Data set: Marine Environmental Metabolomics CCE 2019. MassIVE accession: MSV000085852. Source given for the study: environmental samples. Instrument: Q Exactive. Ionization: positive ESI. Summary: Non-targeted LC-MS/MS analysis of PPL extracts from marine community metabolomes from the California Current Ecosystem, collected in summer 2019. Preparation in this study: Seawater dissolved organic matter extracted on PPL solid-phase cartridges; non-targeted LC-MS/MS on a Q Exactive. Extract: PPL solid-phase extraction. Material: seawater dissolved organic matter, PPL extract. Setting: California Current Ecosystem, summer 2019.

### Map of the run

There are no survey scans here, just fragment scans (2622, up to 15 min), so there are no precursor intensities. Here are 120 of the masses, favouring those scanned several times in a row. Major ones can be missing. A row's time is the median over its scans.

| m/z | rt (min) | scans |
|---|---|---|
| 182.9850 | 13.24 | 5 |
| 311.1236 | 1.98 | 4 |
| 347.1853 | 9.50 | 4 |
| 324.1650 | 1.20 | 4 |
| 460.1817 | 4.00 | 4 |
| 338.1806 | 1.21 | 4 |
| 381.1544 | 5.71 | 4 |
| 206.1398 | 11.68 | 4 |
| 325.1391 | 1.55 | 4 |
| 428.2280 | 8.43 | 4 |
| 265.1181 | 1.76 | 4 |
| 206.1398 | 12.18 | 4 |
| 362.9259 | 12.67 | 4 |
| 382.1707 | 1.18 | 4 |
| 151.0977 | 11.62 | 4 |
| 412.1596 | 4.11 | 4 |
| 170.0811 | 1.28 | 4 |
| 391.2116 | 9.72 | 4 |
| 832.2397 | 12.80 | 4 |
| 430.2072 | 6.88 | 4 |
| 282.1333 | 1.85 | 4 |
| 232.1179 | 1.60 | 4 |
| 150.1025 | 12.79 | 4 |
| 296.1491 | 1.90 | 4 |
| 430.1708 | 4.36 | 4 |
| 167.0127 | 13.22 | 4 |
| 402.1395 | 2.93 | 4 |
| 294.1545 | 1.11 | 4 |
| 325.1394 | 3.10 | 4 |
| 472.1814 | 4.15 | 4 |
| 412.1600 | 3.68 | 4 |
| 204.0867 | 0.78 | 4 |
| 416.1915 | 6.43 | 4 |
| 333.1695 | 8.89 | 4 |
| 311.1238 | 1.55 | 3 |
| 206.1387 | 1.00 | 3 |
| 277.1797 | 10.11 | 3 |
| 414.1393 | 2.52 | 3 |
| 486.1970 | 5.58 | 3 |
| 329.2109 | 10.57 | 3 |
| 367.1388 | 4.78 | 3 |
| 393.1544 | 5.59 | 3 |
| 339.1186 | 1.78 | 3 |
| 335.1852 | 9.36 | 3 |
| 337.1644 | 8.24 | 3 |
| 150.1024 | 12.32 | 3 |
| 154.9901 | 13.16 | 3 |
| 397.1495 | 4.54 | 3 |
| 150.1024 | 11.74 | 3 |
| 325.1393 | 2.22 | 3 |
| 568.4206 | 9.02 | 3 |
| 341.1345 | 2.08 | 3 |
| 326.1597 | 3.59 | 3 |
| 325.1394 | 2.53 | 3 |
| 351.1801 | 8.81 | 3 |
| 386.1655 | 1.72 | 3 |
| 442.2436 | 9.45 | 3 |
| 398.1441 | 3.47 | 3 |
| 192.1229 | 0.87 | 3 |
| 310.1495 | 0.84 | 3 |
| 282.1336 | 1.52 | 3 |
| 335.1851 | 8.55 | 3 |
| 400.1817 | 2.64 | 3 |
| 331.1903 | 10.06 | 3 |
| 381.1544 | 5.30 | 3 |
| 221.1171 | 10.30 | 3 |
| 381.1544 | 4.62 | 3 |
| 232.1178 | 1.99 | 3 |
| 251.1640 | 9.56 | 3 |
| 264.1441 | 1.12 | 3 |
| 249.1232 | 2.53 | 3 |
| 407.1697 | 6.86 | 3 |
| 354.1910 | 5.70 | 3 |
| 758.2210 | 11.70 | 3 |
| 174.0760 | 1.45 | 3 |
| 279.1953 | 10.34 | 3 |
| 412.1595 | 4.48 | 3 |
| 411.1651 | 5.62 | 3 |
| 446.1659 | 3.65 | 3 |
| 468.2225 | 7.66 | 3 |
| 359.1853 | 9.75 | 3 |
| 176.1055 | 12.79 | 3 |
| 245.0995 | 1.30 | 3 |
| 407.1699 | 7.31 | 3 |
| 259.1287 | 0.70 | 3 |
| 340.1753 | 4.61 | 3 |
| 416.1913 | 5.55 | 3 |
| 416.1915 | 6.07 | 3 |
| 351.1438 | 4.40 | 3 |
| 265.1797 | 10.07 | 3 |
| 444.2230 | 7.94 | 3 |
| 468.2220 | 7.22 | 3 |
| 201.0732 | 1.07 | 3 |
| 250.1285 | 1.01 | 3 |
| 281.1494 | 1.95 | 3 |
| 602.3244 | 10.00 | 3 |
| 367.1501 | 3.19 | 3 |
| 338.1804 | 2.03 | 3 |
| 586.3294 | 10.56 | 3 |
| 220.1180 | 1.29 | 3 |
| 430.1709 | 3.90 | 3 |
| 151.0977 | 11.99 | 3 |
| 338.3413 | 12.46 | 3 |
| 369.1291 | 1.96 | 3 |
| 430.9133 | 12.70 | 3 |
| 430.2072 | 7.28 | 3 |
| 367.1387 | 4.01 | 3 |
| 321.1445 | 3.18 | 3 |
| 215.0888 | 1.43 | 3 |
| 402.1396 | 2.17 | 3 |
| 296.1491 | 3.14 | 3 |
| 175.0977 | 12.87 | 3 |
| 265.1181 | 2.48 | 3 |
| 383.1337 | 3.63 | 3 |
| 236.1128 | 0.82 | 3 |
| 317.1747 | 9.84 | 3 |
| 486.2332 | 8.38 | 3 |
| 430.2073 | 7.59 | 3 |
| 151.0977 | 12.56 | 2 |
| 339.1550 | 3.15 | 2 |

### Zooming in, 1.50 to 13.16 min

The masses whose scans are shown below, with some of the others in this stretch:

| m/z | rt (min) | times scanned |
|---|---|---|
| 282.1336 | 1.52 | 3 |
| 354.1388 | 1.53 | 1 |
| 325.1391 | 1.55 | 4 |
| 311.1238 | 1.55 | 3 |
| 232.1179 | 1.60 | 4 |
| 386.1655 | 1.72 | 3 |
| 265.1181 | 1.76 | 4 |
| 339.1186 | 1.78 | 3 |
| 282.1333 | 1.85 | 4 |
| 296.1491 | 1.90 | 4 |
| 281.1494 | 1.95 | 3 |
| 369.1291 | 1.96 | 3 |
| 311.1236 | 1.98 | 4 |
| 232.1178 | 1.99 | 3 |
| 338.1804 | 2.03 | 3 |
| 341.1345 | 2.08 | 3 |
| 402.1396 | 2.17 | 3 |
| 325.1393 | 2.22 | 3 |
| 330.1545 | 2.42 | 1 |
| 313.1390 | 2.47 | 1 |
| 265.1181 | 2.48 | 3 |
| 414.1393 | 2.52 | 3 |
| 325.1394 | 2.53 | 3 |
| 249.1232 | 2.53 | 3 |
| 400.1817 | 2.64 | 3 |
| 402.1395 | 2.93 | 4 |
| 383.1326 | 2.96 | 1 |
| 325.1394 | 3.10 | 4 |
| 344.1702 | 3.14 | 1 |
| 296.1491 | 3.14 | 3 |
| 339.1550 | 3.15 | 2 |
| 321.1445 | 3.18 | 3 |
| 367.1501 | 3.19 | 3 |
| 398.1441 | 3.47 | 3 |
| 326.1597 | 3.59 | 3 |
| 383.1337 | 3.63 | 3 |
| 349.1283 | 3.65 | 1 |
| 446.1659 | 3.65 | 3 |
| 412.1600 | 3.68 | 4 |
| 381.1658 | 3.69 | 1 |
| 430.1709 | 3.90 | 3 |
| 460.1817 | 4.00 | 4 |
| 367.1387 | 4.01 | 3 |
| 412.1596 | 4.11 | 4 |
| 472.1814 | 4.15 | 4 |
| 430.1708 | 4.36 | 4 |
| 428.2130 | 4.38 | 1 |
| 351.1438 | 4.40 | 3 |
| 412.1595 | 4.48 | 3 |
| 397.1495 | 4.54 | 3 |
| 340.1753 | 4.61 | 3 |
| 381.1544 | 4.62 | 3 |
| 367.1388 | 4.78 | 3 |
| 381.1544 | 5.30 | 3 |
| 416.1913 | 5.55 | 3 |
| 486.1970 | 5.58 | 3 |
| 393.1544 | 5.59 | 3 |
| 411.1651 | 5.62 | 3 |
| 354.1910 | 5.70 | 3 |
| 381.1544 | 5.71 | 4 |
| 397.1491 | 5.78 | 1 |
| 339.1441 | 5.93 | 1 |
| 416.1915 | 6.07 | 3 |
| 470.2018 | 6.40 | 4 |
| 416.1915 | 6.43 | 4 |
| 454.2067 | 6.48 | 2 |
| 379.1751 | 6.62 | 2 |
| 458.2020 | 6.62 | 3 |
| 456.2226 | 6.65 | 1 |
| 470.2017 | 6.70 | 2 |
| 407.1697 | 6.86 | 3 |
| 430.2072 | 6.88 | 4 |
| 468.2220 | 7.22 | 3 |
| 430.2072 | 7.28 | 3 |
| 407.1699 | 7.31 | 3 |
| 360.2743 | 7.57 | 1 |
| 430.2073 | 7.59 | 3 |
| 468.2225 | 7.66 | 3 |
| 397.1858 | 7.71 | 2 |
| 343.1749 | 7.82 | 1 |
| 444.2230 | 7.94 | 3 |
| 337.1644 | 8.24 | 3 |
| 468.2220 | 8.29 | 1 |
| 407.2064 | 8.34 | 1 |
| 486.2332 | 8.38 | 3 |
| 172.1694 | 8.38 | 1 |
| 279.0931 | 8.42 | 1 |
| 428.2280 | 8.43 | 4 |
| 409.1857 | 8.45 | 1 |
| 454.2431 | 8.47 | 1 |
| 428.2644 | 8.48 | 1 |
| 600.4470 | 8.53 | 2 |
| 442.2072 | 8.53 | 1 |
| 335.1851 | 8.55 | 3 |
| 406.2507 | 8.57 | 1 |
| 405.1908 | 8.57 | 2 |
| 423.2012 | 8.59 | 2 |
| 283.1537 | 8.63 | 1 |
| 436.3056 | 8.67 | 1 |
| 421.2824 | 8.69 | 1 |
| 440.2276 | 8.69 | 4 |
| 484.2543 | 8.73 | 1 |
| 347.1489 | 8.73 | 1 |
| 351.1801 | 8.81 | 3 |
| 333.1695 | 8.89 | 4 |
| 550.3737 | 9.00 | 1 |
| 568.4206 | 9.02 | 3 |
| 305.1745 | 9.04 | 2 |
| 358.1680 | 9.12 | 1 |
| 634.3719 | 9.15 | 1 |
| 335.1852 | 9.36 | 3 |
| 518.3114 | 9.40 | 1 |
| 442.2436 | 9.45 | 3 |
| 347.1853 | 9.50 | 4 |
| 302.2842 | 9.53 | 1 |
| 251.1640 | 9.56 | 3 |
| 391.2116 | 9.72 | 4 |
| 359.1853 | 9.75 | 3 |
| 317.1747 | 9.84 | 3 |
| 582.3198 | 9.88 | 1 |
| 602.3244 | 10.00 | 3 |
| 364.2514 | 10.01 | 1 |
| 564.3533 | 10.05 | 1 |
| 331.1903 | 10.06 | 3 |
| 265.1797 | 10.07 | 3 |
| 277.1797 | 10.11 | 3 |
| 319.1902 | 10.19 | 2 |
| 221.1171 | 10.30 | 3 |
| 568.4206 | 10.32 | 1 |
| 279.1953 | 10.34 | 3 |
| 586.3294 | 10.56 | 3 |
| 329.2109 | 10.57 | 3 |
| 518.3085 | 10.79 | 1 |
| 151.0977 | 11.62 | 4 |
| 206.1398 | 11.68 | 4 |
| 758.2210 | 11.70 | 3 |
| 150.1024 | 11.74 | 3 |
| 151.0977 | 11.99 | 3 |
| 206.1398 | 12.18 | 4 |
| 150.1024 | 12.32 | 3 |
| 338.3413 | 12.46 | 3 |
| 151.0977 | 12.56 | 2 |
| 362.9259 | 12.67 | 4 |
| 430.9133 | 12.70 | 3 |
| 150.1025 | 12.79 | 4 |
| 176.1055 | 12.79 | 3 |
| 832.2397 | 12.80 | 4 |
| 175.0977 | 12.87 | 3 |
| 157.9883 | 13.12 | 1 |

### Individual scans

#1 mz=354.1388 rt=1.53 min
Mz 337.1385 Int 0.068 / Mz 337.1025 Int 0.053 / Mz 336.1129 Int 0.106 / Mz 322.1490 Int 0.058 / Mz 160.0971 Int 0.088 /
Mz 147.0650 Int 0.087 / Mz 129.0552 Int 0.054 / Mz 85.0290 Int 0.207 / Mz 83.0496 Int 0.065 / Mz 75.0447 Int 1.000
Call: Likely formula C13H20O10 ([M+NH4]+, ion C13H24NO10+).
Peaks:
- m/z 75.0447 C3H7O2+
- m/z 83.0496 C5H7O+
- m/z 85.0290 C4H5O2+
- m/z 129.0552 C6H9O3+
- m/z 147.0650 C6H11O4+
- m/z 160.0971 C7H14NO3+

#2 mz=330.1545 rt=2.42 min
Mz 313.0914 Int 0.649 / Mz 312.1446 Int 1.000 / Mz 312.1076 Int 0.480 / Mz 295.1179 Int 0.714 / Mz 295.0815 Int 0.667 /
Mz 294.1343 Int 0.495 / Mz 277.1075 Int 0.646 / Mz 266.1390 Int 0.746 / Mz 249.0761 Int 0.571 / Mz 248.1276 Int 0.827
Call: Likely formula C15H23NO7 ([M+H]+, ion C15H24NO7+).
Peaks:
- m/z 249.0761 C13H13O5+
- m/z 266.1390 C14H20NO4+
- m/z 277.1075 C15H17O5+
- m/z 294.1343 C15H20NO5+
- m/z 295.1179 C15H19O6+
- m/z 312.1446 C15H22NO6+

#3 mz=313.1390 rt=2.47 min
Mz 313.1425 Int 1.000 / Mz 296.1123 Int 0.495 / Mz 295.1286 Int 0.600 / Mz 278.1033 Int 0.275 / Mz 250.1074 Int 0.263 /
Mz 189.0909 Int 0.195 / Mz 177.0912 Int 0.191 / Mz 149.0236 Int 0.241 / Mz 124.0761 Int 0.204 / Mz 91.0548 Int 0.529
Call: Losses from the precursor: NH3 to 296.1123, H2O to 295.1286, H2O + NH3 to 278.1033. Small ions: 124.0761 C7H10NO+, 91.0548 C7H7+. Often a marker: 91.0548 (benzyl or tropylium); isomers are possible. No formula scored well. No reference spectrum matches.

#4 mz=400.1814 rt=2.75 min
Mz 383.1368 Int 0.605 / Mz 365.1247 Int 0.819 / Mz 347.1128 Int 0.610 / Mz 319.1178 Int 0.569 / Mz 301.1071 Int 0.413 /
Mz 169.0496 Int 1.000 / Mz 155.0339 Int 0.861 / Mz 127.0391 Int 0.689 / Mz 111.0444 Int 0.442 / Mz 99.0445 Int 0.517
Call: Small ions: 127.0391 C6H7O3+, 111.0444 C6H7O2+, 99.0445 C5H7O2+. No formula scored well. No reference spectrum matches.

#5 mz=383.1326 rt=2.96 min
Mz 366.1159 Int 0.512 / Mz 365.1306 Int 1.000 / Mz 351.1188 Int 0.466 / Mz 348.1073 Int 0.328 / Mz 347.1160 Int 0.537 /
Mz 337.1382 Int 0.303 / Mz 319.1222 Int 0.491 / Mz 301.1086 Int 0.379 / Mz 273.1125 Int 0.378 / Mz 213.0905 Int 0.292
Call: No formula scored well. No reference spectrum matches.

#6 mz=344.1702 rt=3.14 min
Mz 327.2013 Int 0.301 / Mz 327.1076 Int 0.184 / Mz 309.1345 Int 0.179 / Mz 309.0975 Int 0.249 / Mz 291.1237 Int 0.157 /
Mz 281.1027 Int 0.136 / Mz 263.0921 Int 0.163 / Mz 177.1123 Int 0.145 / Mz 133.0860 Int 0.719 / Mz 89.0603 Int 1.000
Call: Likely formula C16H22O7 ([M+NH4]+, ion C16H26NO7+).
Peaks:
- m/z 89.0603 C4H9O2+
- m/z 133.0860 C6H13O3+
- m/z 177.1123 C8H17O4+
- m/z 263.0921 C14H15O5+
- m/z 281.1027 C14H17O6+
- m/z 291.1237 C16H19O5+
- m/z 309.1345 C16H21O6+

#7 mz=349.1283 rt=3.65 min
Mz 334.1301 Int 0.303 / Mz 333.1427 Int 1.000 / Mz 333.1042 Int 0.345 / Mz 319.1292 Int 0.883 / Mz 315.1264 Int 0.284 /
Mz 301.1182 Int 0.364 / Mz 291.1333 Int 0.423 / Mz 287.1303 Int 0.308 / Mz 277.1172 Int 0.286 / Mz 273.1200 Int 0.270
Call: Best ion formula, uncertain: C18H21O7+. Another ion of the same compound would help confirm this. Some main peaks are unassigned, so the spectrum may be mixed.

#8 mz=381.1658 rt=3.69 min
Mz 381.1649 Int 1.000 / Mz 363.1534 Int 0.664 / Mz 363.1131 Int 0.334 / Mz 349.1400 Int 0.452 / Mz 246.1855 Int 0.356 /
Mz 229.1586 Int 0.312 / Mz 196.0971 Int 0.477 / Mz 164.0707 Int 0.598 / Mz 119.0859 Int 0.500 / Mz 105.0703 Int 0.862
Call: Likely formula C18H24N2O7 ([M+H]+, ion C18H25N2O7+). This scan alone may not settle the call.
Peaks:
- m/z 105.0703 C8H9+
- m/z 119.0859 C9H11+
- m/z 164.0707 C9H10NO2+
- m/z 196.0971 C10H14NO3+
- m/z 229.1586 C16H21O+
- m/z 246.1855 C16H24NO+
- m/z 349.1400 C17H21N2O6+
- m/z 381.1649 C18H25N2O7+ (precursor)

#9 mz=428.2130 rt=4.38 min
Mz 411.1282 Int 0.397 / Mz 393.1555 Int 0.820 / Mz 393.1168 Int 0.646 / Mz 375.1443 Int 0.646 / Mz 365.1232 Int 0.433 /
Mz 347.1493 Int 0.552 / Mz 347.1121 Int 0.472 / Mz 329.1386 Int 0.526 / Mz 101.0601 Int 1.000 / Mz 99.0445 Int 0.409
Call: Small ions: 101.0601 C5H9O2+, 99.0445 C5H7O2+. No formula scored well. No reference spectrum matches.

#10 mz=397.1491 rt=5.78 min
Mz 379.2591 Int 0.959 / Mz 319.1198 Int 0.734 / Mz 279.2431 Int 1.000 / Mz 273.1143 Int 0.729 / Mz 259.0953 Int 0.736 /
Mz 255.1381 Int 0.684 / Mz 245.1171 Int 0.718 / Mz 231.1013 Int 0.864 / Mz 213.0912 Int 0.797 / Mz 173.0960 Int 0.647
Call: Likely formula C19H24O9 ([M+H]+, ion C19H25O9+). This scan alone may not settle the call.
Peaks:
- m/z 213.0912 C14H13O2+
- m/z 231.1013 C14H15O3+
- m/z 245.1171 C15H17O3+
- m/z 255.1381 C17H19O2+
- m/z 319.1198 C17H19O6+

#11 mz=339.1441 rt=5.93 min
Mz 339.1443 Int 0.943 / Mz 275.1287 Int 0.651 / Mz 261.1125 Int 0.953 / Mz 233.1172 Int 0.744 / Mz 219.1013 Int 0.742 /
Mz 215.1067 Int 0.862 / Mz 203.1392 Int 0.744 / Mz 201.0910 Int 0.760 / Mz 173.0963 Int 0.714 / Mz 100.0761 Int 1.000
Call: Likely formula C17H22O7 ([M+H]+, ion C17H23O7+).
Peaks:
- m/z 201.0910 C13H13O2+
- m/z 215.1067 C14H15O2+
- m/z 219.1013 C13H15O3+
- m/z 233.1172 C14H17O3+
- m/z 261.1125 C15H17O4+
- m/z 275.1287 C16H19O4+
- m/z 339.1443 C17H23O7+ (precursor)

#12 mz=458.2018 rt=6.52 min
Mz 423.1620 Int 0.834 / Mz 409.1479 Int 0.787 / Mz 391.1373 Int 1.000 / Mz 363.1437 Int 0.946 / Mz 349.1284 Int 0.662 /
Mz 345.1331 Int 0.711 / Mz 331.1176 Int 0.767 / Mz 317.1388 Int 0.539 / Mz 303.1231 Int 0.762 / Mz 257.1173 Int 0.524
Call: Composition C21H32NO10+; not identified further.
Peaks:
- m/z 317.1388 C18H21O5+
- m/z 331.1176 C18H19O6+
- m/z 345.1331 C19H21O6+
- m/z 349.1284 C18H21O7+
- m/z 363.1437 C19H23O7+

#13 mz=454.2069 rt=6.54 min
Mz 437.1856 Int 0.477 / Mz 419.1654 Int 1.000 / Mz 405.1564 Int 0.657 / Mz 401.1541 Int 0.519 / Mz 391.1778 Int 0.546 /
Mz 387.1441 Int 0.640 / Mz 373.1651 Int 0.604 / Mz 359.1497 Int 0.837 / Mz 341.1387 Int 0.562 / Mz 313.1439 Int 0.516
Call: Composition C22H32NO9+; not identified further.
Peaks:
- m/z 313.1439 C19H21O4+
- m/z 341.1387 C20H21O5+
- m/z 359.1497 C20H23O6+
- m/z 373.1651 C21H25O6+
- m/z 387.1441 C21H23O7+
- m/z 391.1778 C21H27O7+
- m/z 405.1564 C21H25O8+

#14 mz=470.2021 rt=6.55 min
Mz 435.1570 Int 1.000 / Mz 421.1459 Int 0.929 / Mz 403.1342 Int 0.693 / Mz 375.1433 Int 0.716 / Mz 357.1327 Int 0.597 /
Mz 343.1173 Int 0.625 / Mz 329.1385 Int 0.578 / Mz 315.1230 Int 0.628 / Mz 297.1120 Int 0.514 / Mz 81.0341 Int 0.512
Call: Composition C22H32NO10+; not identified further.
Peaks:
- m/z 81.0341 C5H5O+
- m/z 329.1385 C19H21O5+
- m/z 343.1173 C19H19O6+
- m/z 357.1327 C20H21O6+
- m/z 375.1433 C20H23O7+

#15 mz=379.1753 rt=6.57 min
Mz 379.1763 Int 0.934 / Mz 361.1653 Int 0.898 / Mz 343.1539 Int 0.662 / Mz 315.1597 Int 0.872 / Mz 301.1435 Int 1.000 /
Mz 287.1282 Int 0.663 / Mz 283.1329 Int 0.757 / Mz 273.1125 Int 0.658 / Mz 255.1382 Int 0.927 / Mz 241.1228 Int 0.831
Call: Composition C20H27O7+; not identified further. This scan alone may not settle the call.
Peaks:
- m/z 241.1228 C16H17O2+
- m/z 255.1382 C17H19O2+
- m/z 273.1125 C16H17O4+
- m/z 283.1329 C18H19O3+
- m/z 287.1282 C17H19O4+
- m/z 301.1435 C18H21O4+
- m/z 315.1597 C19H23O4+
- m/z 343.1539 C20H23O5+
- m/z 361.1653 C20H25O6+
- m/z 379.1763 C20H27O7+ (precursor)

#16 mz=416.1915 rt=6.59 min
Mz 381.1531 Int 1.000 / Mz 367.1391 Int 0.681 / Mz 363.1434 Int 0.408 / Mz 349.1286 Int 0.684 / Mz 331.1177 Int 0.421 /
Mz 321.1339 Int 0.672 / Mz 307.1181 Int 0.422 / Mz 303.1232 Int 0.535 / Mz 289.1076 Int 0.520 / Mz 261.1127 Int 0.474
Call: Likely formula C19H26O9 ([M+NH4]+, ion C19H30NO9+).
Peaks:
- m/z 289.1076 C16H17O5+
- m/z 303.1232 C17H19O5+
- m/z 307.1181 C16H19O6+
- m/z 321.1339 C17H21O6+
- m/z 331.1177 C18H19O6+
- m/z 349.1286 C18H21O7+
- m/z 363.1434 C19H23O7+
- m/z 367.1391 C18H23O8+

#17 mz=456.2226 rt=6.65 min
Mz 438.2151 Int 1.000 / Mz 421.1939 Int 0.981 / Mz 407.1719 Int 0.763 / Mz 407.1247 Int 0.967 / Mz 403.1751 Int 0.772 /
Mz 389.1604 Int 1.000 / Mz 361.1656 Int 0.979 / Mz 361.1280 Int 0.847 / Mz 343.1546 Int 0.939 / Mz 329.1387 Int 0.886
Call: Composition C22H34NO9+; not identified further.

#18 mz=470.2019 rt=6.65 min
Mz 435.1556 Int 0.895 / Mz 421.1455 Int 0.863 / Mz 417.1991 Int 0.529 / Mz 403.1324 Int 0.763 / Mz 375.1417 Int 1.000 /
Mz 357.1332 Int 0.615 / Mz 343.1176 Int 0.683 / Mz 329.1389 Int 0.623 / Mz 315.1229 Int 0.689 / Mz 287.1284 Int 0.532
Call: Composition C22H32NO10+; not identified further.
Peaks:
- m/z 287.1284 C17H19O4+
- m/z 329.1389 C19H21O5+
- m/z 343.1176 C19H19O6+
- m/z 357.1332 C20H21O6+
- m/z 417.1991 C19H31NO9+•

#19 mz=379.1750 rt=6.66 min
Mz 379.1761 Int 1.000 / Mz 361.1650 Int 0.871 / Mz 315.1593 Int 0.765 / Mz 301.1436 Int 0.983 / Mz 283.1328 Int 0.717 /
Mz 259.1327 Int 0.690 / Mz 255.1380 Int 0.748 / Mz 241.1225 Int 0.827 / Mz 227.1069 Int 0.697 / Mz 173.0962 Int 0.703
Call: Composition C20H27O7+; not identified further. This scan alone may not settle the call.
Peaks:
- m/z 227.1069 C15H15O2+
- m/z 241.1225 C16H17O2+
- m/z 255.1380 C17H19O2+
- m/z 259.1327 C16H19O3+
- m/z 283.1328 C18H19O3+
- m/z 301.1436 C18H21O4+
- m/z 315.1593 C19H23O4+
- m/z 361.1650 C20H25O6+
- m/z 379.1761 C20H27O7+ (precursor)

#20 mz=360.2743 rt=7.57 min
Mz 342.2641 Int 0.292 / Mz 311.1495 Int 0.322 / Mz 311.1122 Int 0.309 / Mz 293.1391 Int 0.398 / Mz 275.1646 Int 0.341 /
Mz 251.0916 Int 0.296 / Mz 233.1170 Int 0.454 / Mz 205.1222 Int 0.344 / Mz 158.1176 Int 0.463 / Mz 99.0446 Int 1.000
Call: Composition C19H38NO5+; not identified further.

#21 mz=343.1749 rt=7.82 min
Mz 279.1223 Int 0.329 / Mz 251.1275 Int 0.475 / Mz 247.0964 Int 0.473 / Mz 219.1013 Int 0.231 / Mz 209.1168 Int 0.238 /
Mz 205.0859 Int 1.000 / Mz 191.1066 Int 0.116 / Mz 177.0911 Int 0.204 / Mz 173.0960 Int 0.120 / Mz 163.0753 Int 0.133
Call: Likely formula C17H26O7 ([M+H]+, ion C17H27O7+).
Peaks:
- m/z 163.0753 C10H11O2+
- m/z 177.0911 C11H13O2+
- m/z 191.1066 C12H15O2+
- m/z 209.1168 C12H17O3+
- m/z 247.0964 C14H15O4+
- m/z 251.1275 C14H19O4+
- m/z 279.1223 C15H19O5+

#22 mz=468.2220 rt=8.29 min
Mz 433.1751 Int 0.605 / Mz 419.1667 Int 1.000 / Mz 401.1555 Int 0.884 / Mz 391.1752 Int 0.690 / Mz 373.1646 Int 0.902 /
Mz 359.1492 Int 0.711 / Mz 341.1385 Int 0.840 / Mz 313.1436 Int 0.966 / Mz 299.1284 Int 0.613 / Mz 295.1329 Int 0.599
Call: Composition C23H34NO9+; not identified further.
Peaks:
- m/z 341.1385 C20H21O5+
- m/z 359.1492 C20H23O6+
- m/z 373.1646 C21H25O6+
- m/z 391.1752 C21H27O7+

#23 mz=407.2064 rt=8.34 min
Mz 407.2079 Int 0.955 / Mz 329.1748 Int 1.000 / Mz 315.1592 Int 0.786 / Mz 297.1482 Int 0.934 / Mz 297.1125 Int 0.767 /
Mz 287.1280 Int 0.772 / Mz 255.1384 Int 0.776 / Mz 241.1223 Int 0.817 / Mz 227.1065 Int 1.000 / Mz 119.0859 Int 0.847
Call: Likely formula C22H30O7 ([M+H]+, ion C22H31O7+).
Peaks:
- m/z 119.0859 C9H11+
- m/z 227.1065 C15H15O2+
- m/z 241.1223 C16H17O2+
- m/z 255.1384 C17H19O2+
- m/z 287.1280 C17H19O4+
- m/z 297.1482 C19H21O3+
- m/z 315.1592 C19H23O4+
- m/z 329.1748 C20H25O4+
- m/z 407.2079 C22H31O7+ (precursor)

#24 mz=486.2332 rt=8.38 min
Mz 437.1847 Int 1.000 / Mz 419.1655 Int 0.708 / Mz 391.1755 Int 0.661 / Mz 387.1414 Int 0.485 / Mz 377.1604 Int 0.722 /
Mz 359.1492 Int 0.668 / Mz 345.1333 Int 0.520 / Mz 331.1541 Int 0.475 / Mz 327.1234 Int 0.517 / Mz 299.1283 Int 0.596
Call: Likely formula C23H32O10 ([M+NH4]+, ion C23H36NO10+).
Peaks:
- m/z 359.1492 C20H23O6+
- m/z 377.1604 C20H25O7+
- m/z 391.1755 C21H27O7+

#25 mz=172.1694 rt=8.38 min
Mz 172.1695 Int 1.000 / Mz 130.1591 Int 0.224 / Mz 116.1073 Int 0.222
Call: Likely formula C10H21NO ([M+H]+, ion C10H22NO+). Class: Carboxylic acids and derivatives.
Possible structures for C10H21NO [M+H]+ (probability):
- N,N-Dibutylacetamide, CCCCN(CCCC)C(C)=O, p=39%
- something else, p=61%
Peaks:
- m/z 116.1073 C6H14NO+
- m/z 130.1591 C8H20N+
- m/z 172.1695 C10H22NO+ (precursor)

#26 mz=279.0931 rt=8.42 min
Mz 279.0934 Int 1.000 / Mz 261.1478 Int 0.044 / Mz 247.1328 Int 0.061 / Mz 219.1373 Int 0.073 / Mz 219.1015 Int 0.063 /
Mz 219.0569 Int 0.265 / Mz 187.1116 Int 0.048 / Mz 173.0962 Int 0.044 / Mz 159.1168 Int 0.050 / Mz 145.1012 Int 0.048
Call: Best ion formula, uncertain: C18H16OP+. This scan alone may not settle the call.

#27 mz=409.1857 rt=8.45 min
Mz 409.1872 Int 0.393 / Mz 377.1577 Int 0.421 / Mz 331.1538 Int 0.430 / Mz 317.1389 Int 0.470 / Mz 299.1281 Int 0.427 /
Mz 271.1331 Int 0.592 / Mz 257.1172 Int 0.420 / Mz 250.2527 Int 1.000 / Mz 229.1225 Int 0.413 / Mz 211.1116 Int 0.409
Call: Likely formula C21H28O8 ([M+H]+, ion C21H29O8+).
Peaks:
- m/z 211.1116 C15H15O+
- m/z 229.1225 C15H17O2+
- m/z 257.1172 C16H17O3+
- m/z 271.1331 C17H19O3+
- m/z 299.1281 C18H19O4+
- m/z 317.1389 C18H21O5+
- m/z 331.1538 C19H23O5+
- m/z 409.1872 C21H29O8+ (precursor)

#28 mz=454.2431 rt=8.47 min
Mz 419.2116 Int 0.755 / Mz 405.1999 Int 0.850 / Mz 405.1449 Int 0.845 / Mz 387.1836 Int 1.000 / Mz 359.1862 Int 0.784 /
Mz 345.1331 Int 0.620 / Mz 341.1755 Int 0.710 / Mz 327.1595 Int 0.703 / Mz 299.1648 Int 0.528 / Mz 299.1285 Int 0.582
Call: Likely formula C23H32O8 ([M+NH4]+, ion C23H36NO8+).

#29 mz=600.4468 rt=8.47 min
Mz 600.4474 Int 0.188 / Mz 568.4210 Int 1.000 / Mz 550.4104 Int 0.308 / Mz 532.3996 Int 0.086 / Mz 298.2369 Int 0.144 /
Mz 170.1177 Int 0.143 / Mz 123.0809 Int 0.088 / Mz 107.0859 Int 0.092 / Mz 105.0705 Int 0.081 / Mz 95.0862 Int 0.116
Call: Best ion formula, uncertain: C33H62NO8+.
Peaks:
- m/z 95.0862 C7H11+
- m/z 105.0705 C8H9+
- m/z 107.0859 C8H11+
- m/z 123.0809 C8H11O+
- m/z 170.1177 C9H16NO2+
- m/z 532.3996 C32H54NO5+
- m/z 550.4104 C32H56NO6+
- m/z 568.4210 C32H58NO7+
- m/z 600.4474 C33H62NO8+ (precursor)

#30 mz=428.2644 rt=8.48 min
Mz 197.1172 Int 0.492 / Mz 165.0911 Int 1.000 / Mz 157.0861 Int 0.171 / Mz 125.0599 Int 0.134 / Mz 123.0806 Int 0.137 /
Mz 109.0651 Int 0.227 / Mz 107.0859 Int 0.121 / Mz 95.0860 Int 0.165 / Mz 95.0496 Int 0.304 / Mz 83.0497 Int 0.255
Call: Likely formula C22H37NO7 ([M+H]+, ion C22H38NO7+).
Peaks:
- m/z 83.0497 C5H7O+
- m/z 95.0496 C6H7O+
- m/z 95.0860 C7H11+
- m/z 107.0859 C8H11+
- m/z 109.0651 C7H9O+
- m/z 123.0806 C8H11O+
- m/z 125.0599 C7H9O2+
- m/z 165.0911 C10H13O2+
- m/z 197.1172 C11H17O3+

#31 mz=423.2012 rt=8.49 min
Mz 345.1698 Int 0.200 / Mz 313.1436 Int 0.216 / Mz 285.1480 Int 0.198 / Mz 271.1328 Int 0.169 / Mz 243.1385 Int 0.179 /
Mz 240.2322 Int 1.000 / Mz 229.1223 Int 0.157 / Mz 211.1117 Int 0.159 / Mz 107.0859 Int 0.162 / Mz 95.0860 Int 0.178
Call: Likely formula C22H30O8 ([M+H]+, ion C22H31O8+).
Peaks:
- m/z 95.0860 C7H11+
- m/z 107.0859 C8H11+
- m/z 211.1117 C15H15O+
- m/z 229.1223 C15H17O2+
- m/z 243.1385 C16H19O2+
- m/z 271.1328 C17H19O3+
- m/z 285.1480 C18H21O3+
- m/z 313.1436 C19H21O4+
- m/z 345.1698 C20H25O5+

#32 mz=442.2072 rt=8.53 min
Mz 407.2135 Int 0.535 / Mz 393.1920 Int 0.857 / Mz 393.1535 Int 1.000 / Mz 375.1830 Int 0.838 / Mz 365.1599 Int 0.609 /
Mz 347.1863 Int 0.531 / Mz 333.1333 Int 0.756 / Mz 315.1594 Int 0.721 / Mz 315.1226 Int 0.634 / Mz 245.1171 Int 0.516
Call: Likely formula C21H28O9 ([M+NH4]+, ion C21H32NO9+).
Peaks:
- m/z 245.1171 C15H17O3+
- m/z 315.1226 C18H19O5+
- m/z 315.1594 C19H23O4+
- m/z 333.1333 C18H21O6+
- m/z 347.1863 C20H27O5+
- m/z 365.1599 C19H25O7+

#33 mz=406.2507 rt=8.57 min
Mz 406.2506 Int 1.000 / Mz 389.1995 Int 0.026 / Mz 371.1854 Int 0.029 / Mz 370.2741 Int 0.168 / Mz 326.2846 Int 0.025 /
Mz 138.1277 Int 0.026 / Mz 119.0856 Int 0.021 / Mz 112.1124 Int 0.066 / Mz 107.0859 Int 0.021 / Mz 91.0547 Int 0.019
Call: Losses from the precursor: HCl to 370.2741, HPO3 to 326.2846. Small ions: 138.1277 C9H16N+, 119.0856 C9H11+, 112.1124 C7H14N+, 107.0859 C8H11+, 91.0547 C7H7+. Tentative formulas, best first: C24H37ClNO2+ 0.13. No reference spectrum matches.

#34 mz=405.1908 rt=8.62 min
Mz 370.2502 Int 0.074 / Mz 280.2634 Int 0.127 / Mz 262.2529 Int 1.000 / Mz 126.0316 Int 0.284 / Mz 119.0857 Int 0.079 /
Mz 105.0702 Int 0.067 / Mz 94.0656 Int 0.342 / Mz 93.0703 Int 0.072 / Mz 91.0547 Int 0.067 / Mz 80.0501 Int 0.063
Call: Composition C22H29O7+; not identified further. This scan alone may not settle the call. Some main peaks are unassigned, so the spectrum may be mixed.

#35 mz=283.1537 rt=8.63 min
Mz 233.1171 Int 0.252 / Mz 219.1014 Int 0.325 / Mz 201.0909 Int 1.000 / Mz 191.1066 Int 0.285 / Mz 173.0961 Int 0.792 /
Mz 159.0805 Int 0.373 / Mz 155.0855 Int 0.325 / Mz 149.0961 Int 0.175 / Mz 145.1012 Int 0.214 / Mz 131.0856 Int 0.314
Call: Likely formula C15H22O5 ([M+H]+, ion C15H23O5+).
Peaks:
- m/z 131.0856 C10H11+
- m/z 149.0961 C10H13O+
- m/z 155.0855 C12H11+
- m/z 191.1066 C12H15O2+
- m/z 201.0909 C13H13O2+
- m/z 219.1014 C13H15O3+
- m/z 233.1171 C14H17O3+

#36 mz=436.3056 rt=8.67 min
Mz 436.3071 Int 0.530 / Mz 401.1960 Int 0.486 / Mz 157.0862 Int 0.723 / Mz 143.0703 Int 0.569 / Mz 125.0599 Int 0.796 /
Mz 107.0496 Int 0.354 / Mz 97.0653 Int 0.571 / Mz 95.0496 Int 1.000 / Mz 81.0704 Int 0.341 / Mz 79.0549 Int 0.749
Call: Best ion formula, uncertain: C25H42NO5+.
Peaks:
- m/z 79.0549 C6H7+
- m/z 81.0704 C6H9+
- m/z 95.0496 C6H7O+
- m/z 97.0653 C6H9O+
- m/z 107.0496 C7H7O+
- m/z 125.0599 C7H9O2+
- m/z 143.0703 C7H11O3+
- m/z 436.3071 C25H42NO5+ (precursor)

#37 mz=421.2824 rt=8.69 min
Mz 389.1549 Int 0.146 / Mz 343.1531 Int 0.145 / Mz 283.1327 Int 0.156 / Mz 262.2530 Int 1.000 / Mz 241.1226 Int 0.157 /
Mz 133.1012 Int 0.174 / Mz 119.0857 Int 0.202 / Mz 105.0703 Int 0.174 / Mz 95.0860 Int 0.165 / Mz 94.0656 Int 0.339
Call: Best ion formula, uncertain: C20H42N2O5P+.
Peaks:
- m/z 94.0656 C6H8N+
- m/z 95.0860 C7H11+
- m/z 105.0703 C8H9+
- m/z 119.0857 C9H11+
- m/z 133.1012 C10H13+
- m/z 262.2530 C18H32N+

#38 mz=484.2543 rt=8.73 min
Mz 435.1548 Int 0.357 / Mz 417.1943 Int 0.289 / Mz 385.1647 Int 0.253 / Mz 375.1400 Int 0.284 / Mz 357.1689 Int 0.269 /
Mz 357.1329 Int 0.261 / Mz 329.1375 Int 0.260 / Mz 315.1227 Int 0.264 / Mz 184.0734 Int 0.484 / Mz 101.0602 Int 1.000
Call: Small ions: 101.0602 C5H9O2+. No formula scored well. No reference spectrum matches.

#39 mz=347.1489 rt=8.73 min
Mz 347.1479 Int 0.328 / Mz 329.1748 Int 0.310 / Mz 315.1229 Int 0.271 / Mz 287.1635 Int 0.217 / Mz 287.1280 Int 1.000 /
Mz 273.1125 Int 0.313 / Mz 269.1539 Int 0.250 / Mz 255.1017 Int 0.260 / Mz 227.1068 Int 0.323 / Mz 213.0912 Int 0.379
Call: Best ion formula, uncertain: C19H23O6+.
Peaks:
- m/z 213.0912 C14H13O2+
- m/z 227.1068 C15H15O2+
- m/z 255.1017 C16H15O3+
- m/z 269.1539 C18H21O2+
- m/z 273.1125 C16H17O4+
- m/z 287.1280 C17H19O4+
- m/z 315.1229 C18H19O5+
- m/z 347.1479 C19H23O6+ (precursor)

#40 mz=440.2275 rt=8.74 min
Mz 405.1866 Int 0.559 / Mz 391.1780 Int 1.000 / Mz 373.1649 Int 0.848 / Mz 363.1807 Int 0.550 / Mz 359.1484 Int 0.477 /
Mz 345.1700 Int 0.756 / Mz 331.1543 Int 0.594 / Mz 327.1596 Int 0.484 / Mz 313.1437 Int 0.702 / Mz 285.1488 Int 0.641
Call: Likely formula C22H30O8 ([M+NH4]+, ion C22H34NO8+).
Peaks:
- m/z 313.1437 C19H21O4+
- m/z 327.1596 C20H23O4+
- m/z 331.1543 C19H23O5+
- m/z 345.1700 C20H25O5+
- m/z 359.1484 C20H23O6+
- m/z 363.1807 C20H27O6+
- m/z 373.1649 C21H25O6+

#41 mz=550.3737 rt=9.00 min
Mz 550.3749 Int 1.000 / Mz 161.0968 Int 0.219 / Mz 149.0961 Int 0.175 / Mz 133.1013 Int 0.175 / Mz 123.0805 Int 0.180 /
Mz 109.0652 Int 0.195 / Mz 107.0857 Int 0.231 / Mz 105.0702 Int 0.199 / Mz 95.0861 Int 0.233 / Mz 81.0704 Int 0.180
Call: Best ion formula, uncertain: C31H52NO7+.
Peaks:
- m/z 81.0704 C6H9+
- m/z 95.0861 C7H11+
- m/z 105.0702 C8H9+
- m/z 107.0857 C8H11+
- m/z 109.0652 C7H9O+
- m/z 123.0805 C8H11O+
- m/z 133.1013 C10H13+
- m/z 149.0961 C10H13O+
- m/z 161.0968 C11H13O+
- m/z 550.3749 C31H52NO7+ (precursor)

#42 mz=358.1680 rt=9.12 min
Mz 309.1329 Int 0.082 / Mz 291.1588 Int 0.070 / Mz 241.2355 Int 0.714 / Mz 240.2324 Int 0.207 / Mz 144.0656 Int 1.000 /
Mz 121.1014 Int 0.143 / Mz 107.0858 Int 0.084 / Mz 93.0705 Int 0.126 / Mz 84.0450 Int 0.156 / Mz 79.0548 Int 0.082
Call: Small ions: 144.0656 C6H10NO3+, 121.1014 C9H13+, 107.0858 C8H11+, 93.0705 C7H9+, 84.0450 C4H6NO+, 79.0548 C6H7+. Often a marker: 84.0450 (glutamate or glutamine fragment); isomers are possible. No formula scored well. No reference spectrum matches.

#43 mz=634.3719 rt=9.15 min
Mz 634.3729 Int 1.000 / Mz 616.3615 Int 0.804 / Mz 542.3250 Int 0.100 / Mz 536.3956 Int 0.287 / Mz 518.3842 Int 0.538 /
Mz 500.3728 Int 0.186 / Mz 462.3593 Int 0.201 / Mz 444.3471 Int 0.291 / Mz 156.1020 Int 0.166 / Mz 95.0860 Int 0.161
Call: Losses from the precursor: H2O to 616.3615, H3PO4 to 536.3956. Tentative formulas, best first: C31H57NO10P+ 0.62; C36H53NNaO7+ 0.31. The first would be C31H56NO10P as [M+H]+. Assuming C31H57NO10P+: fragments: 616.3615 C31H55NO9P+, 542.3250 C28H49NO7P+, 536.3956 C31H54NO6+, 462.3593 C28H48NO4+, 444.3471 C28H46NO3+, 156.1020 C8H14NO2+, 95.0860 C7H11+. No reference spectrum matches.

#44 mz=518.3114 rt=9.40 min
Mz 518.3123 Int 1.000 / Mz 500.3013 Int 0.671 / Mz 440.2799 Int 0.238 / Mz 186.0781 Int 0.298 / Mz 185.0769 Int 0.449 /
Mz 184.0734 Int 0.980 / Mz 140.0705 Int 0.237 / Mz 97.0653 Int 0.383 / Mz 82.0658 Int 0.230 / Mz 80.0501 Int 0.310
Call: Losses from the precursor: H2O to 500.3013. Small ions: 97.0653 C6H9O+, 82.0658 C5H8N+, 80.0501 C5H6N+. No formula scored well. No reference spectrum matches.

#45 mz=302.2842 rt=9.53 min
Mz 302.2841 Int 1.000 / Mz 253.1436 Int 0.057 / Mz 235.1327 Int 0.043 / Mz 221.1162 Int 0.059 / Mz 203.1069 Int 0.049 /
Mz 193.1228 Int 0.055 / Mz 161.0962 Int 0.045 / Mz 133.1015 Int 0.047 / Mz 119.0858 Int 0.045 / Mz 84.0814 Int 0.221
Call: Best ion formula, uncertain: C21H36N+.

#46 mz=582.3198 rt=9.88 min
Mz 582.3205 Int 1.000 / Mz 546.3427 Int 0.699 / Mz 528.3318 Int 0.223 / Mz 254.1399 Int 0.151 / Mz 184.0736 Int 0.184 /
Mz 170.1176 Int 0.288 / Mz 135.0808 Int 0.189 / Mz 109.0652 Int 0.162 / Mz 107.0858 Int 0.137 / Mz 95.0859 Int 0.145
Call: Small ions: 135.0808 C9H11O+, 109.0652 C7H9O+, 107.0858 C8H11+, 95.0859 C7H11+. No formula scored well. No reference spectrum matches.

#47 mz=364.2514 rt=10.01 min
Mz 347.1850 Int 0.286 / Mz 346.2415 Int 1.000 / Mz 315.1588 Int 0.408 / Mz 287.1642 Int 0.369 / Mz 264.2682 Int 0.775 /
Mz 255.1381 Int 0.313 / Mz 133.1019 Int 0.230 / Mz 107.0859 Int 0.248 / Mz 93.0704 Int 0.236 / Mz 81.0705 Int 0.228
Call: Likely formula C18H37NO4S ([M+H]+, ion C18H38NO4S+). This scan alone may not settle the call.
Possible structures for C18H37NO4S [M+H]+ (probability):
- CCCCCCCCCCCCCC=CC(O)C(N)CS(=O)(=O)O (in silico), p=18%
- something else, p=82%
Peaks:
- m/z 81.0705 C6H9+
- m/z 93.0704 C7H9+
- m/z 107.0859 C8H11+
- m/z 133.1019 C10H13+
- m/z 264.2682 C18H34N+
- m/z 346.2415 C18H36NO3S+

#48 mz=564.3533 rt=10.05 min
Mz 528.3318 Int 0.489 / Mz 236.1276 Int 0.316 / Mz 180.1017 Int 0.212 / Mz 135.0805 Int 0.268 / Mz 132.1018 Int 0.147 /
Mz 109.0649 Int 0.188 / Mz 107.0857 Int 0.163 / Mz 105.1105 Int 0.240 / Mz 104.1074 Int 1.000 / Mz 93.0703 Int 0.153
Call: Best ion formula, uncertain: C31H50NO8+. This scan alone may not settle the call.
Peaks:
- m/z 93.0703 C7H9+
- m/z 104.1074 C5H14NO+
- m/z 107.0857 C8H11+
- m/z 109.0649 C7H9O+
- m/z 132.1018 C6H14NO2+
- m/z 135.0805 C9H11O+
- m/z 180.1017 C10H14NO2+
- m/z 528.3318 C31H46NO6+

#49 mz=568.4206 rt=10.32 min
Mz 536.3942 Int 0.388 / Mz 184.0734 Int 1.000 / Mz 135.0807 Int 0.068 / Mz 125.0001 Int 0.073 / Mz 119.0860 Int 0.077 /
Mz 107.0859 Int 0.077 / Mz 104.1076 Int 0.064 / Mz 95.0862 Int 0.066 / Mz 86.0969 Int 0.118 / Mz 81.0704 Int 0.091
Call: Small ions: 135.0807 C9H11O+, 119.0860 C9H11+, 107.0859 C8H11+, 104.1076 C5H14NO+, 95.0862 C7H11+, 86.0969 C5H12N+, 81.0704 C6H9+. No formula scored well. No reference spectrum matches.

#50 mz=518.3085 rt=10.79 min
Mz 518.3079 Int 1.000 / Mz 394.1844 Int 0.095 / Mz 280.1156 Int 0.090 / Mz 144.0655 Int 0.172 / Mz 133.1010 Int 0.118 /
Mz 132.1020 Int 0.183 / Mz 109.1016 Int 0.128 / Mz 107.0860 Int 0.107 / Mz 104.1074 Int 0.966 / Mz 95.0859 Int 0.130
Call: Best ion formula, uncertain: C27H45NNaO7+. Another ion of the same compound would help confirm this.
Peaks:
- m/z 95.0859 C7H11+
- m/z 104.1074 C5H14NO+
- m/z 107.0860 C8H11+
- m/z 109.1016 C8H13+
- m/z 132.1020 C6H14NO2+
- m/z 133.1010 C10H13+
- m/z 144.0655 C6H10NO3+
- m/z 280.1156 C12H19NNaO5+
- m/z 394.1844 C18H29NNaO7+
- m/z 518.3079 C27H45NNaO7+ (precursor)

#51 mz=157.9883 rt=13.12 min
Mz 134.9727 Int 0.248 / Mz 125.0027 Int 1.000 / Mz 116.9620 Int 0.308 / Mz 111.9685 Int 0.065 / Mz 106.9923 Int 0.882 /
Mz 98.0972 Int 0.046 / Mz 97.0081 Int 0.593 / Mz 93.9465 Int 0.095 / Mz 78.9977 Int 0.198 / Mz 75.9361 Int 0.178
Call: Probably not a sample metabolite as such: calcium adduct ion, CaC5H5NONa+.

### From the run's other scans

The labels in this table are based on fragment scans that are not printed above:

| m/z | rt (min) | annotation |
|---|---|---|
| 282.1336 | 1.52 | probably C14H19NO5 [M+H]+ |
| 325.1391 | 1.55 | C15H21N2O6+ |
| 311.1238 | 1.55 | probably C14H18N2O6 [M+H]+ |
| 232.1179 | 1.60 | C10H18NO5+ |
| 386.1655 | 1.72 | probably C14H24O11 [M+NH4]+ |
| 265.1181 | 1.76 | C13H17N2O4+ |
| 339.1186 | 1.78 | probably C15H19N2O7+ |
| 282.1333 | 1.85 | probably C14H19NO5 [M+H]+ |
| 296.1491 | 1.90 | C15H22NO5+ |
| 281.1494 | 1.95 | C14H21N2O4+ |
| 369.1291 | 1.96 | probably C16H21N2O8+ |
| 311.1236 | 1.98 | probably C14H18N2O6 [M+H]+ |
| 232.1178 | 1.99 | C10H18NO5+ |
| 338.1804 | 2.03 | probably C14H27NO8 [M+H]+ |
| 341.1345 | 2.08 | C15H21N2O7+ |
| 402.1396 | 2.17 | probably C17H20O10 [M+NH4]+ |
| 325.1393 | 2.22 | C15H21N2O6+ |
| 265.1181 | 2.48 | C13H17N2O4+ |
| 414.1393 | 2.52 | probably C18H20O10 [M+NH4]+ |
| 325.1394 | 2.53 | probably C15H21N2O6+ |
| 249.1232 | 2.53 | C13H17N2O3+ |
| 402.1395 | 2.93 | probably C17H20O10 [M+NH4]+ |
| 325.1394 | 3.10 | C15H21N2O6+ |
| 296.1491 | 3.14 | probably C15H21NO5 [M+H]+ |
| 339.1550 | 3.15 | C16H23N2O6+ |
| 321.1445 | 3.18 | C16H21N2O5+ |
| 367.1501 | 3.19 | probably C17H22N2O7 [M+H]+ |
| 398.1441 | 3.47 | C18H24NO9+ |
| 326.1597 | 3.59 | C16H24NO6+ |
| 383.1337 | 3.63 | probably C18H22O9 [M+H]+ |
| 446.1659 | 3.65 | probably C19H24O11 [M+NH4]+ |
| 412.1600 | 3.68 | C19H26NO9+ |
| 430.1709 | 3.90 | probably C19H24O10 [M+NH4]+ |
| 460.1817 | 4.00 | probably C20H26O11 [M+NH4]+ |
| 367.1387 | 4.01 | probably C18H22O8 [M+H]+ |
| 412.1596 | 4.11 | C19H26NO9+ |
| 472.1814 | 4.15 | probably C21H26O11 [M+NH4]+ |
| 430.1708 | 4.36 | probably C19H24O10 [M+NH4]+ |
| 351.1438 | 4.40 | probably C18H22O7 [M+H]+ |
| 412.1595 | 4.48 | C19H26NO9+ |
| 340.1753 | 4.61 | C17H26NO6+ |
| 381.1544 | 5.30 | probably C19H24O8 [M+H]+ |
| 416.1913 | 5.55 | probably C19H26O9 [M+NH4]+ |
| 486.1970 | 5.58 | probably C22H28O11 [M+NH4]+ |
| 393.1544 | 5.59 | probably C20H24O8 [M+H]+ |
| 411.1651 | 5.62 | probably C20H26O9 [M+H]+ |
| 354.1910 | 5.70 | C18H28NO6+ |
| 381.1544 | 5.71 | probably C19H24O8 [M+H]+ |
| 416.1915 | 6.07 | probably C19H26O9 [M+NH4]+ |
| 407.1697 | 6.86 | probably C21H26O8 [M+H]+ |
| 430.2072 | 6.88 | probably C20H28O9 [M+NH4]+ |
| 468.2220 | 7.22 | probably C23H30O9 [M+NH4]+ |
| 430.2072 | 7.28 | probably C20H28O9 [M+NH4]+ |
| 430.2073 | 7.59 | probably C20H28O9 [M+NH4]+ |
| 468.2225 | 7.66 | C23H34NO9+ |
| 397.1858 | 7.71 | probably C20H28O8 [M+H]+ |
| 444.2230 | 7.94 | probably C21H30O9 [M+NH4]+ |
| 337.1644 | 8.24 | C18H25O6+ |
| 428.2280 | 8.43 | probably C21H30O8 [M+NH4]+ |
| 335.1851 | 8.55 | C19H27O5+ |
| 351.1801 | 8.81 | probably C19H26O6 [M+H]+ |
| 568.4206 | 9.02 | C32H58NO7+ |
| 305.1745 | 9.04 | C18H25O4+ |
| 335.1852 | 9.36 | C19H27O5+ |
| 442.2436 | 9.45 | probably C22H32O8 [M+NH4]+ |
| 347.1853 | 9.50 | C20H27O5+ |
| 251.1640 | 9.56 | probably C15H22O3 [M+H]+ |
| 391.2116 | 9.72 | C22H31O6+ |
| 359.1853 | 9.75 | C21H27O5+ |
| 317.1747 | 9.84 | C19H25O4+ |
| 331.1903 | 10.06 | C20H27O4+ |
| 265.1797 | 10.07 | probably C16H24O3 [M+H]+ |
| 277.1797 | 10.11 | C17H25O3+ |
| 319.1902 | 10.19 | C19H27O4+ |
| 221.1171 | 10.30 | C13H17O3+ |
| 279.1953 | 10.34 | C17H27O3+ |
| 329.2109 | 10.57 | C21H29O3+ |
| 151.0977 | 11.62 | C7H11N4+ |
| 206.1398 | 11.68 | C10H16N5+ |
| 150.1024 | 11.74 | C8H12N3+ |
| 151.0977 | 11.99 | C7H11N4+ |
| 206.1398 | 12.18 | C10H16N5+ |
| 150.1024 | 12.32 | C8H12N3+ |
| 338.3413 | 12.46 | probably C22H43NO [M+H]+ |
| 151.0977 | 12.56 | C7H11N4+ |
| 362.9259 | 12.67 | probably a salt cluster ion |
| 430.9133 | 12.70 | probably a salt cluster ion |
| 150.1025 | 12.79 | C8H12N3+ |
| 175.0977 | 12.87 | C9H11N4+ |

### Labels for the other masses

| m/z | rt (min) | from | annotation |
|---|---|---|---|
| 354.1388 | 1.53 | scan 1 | probably C13H20O10 [M+NH4]+ |
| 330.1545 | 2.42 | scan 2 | probably C15H23NO7 [M+H]+ |
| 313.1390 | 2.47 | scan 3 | unknown |
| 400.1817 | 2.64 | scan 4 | unknown |
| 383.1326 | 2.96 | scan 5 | unknown |
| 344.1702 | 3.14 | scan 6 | probably C16H22O7 [M+NH4]+ |
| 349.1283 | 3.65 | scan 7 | tentatively C18H21O7+ (the spectrum may be mixed) |
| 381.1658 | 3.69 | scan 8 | probably C18H24N2O7 [M+H]+ |
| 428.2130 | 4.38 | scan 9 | unknown |
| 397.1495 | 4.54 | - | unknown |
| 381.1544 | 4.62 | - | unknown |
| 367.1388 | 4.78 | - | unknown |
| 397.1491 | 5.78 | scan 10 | probably C19H24O9 [M+H]+ |
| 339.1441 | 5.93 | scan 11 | probably C17H22O7 [M+H]+ |
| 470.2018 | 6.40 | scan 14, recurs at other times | C22H32NO10+ (perhaps background, or a peak's tail) |
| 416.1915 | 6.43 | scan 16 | probably C19H26O9 [M+NH4]+ |
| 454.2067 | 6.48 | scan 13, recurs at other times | C22H32NO9+ (perhaps background, or a peak's tail) |
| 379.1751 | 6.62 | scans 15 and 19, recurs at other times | probably C20H27O7+ (perhaps background, or a peak's tail) |
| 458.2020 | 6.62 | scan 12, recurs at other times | C21H32NO10+ (perhaps background, or a peak's tail) |
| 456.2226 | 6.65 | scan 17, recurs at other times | probably C22H34NO9+ (perhaps background, or a peak's tail) |
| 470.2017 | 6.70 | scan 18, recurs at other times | C22H32NO10+ (perhaps background, or a peak's tail) |
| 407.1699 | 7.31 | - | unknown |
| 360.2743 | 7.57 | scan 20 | probably C19H38NO5+ |
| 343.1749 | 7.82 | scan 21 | probably C17H26O7 [M+H]+ |
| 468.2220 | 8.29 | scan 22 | C23H34NO9+ |
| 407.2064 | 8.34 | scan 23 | probably C22H30O7 [M+H]+ |
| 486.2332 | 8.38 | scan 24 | probably C23H32O10 [M+NH4]+ |
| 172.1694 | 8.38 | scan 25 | probably C10H21NO [M+H]+ |
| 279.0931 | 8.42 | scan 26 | tentatively C18H16OP+ |
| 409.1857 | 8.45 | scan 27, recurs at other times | probably C21H28O8 [M+H]+ (perhaps background, or a peak's tail) |
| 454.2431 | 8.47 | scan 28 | probably C23H32O8 [M+NH4]+ |
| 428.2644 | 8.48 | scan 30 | probably C22H37NO7 [M+H]+ |
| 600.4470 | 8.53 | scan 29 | tentatively C33H62NO8+ |
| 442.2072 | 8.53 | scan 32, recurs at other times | probably C21H28O9 [M+NH4]+ (perhaps background, or a peak's tail) |
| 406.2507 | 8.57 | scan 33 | unknown |
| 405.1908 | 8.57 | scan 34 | probably C22H29O7+ (the spectrum may be mixed) |
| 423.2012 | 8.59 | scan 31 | probably C22H30O8 [M+H]+ |
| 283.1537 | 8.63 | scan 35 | probably C15H22O5 [M+H]+ |
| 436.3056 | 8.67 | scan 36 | tentatively C25H42NO5+ |
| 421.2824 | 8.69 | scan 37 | tentatively C20H42N2O5P+ |
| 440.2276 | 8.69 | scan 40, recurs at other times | probably C22H30O8 [M+NH4]+ (perhaps background, or a peak's tail) |
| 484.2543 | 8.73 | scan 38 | unknown |
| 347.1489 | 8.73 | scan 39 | tentatively C19H23O6+ |
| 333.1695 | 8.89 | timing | probably [M+H-H2O]+ of the molecule that gives 351.1801 (C19H26O6) |
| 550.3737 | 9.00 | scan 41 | tentatively C31H52NO7+ |
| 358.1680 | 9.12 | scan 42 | unknown |
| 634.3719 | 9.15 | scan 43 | unknown |
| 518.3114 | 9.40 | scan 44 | unknown |
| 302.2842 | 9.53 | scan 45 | tentatively C21H36N+ |
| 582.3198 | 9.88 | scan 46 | unknown |
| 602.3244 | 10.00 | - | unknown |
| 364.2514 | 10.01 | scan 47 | probably C18H37NO4S [M+H]+ |
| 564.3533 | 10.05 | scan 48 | tentatively C31H50NO8+ |
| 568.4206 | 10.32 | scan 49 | unknown |
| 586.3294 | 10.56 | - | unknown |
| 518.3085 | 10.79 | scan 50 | tentatively C27H45NNaO7+ |
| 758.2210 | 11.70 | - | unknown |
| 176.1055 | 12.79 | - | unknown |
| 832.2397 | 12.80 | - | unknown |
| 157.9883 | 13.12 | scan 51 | probably a calcium adduct ion |

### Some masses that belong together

- At 8.81 min, 2 masses probably come from one molecule, C19H26O6: 351.1801 [M+H]+ and 333.1695 [M+H-H2O]+.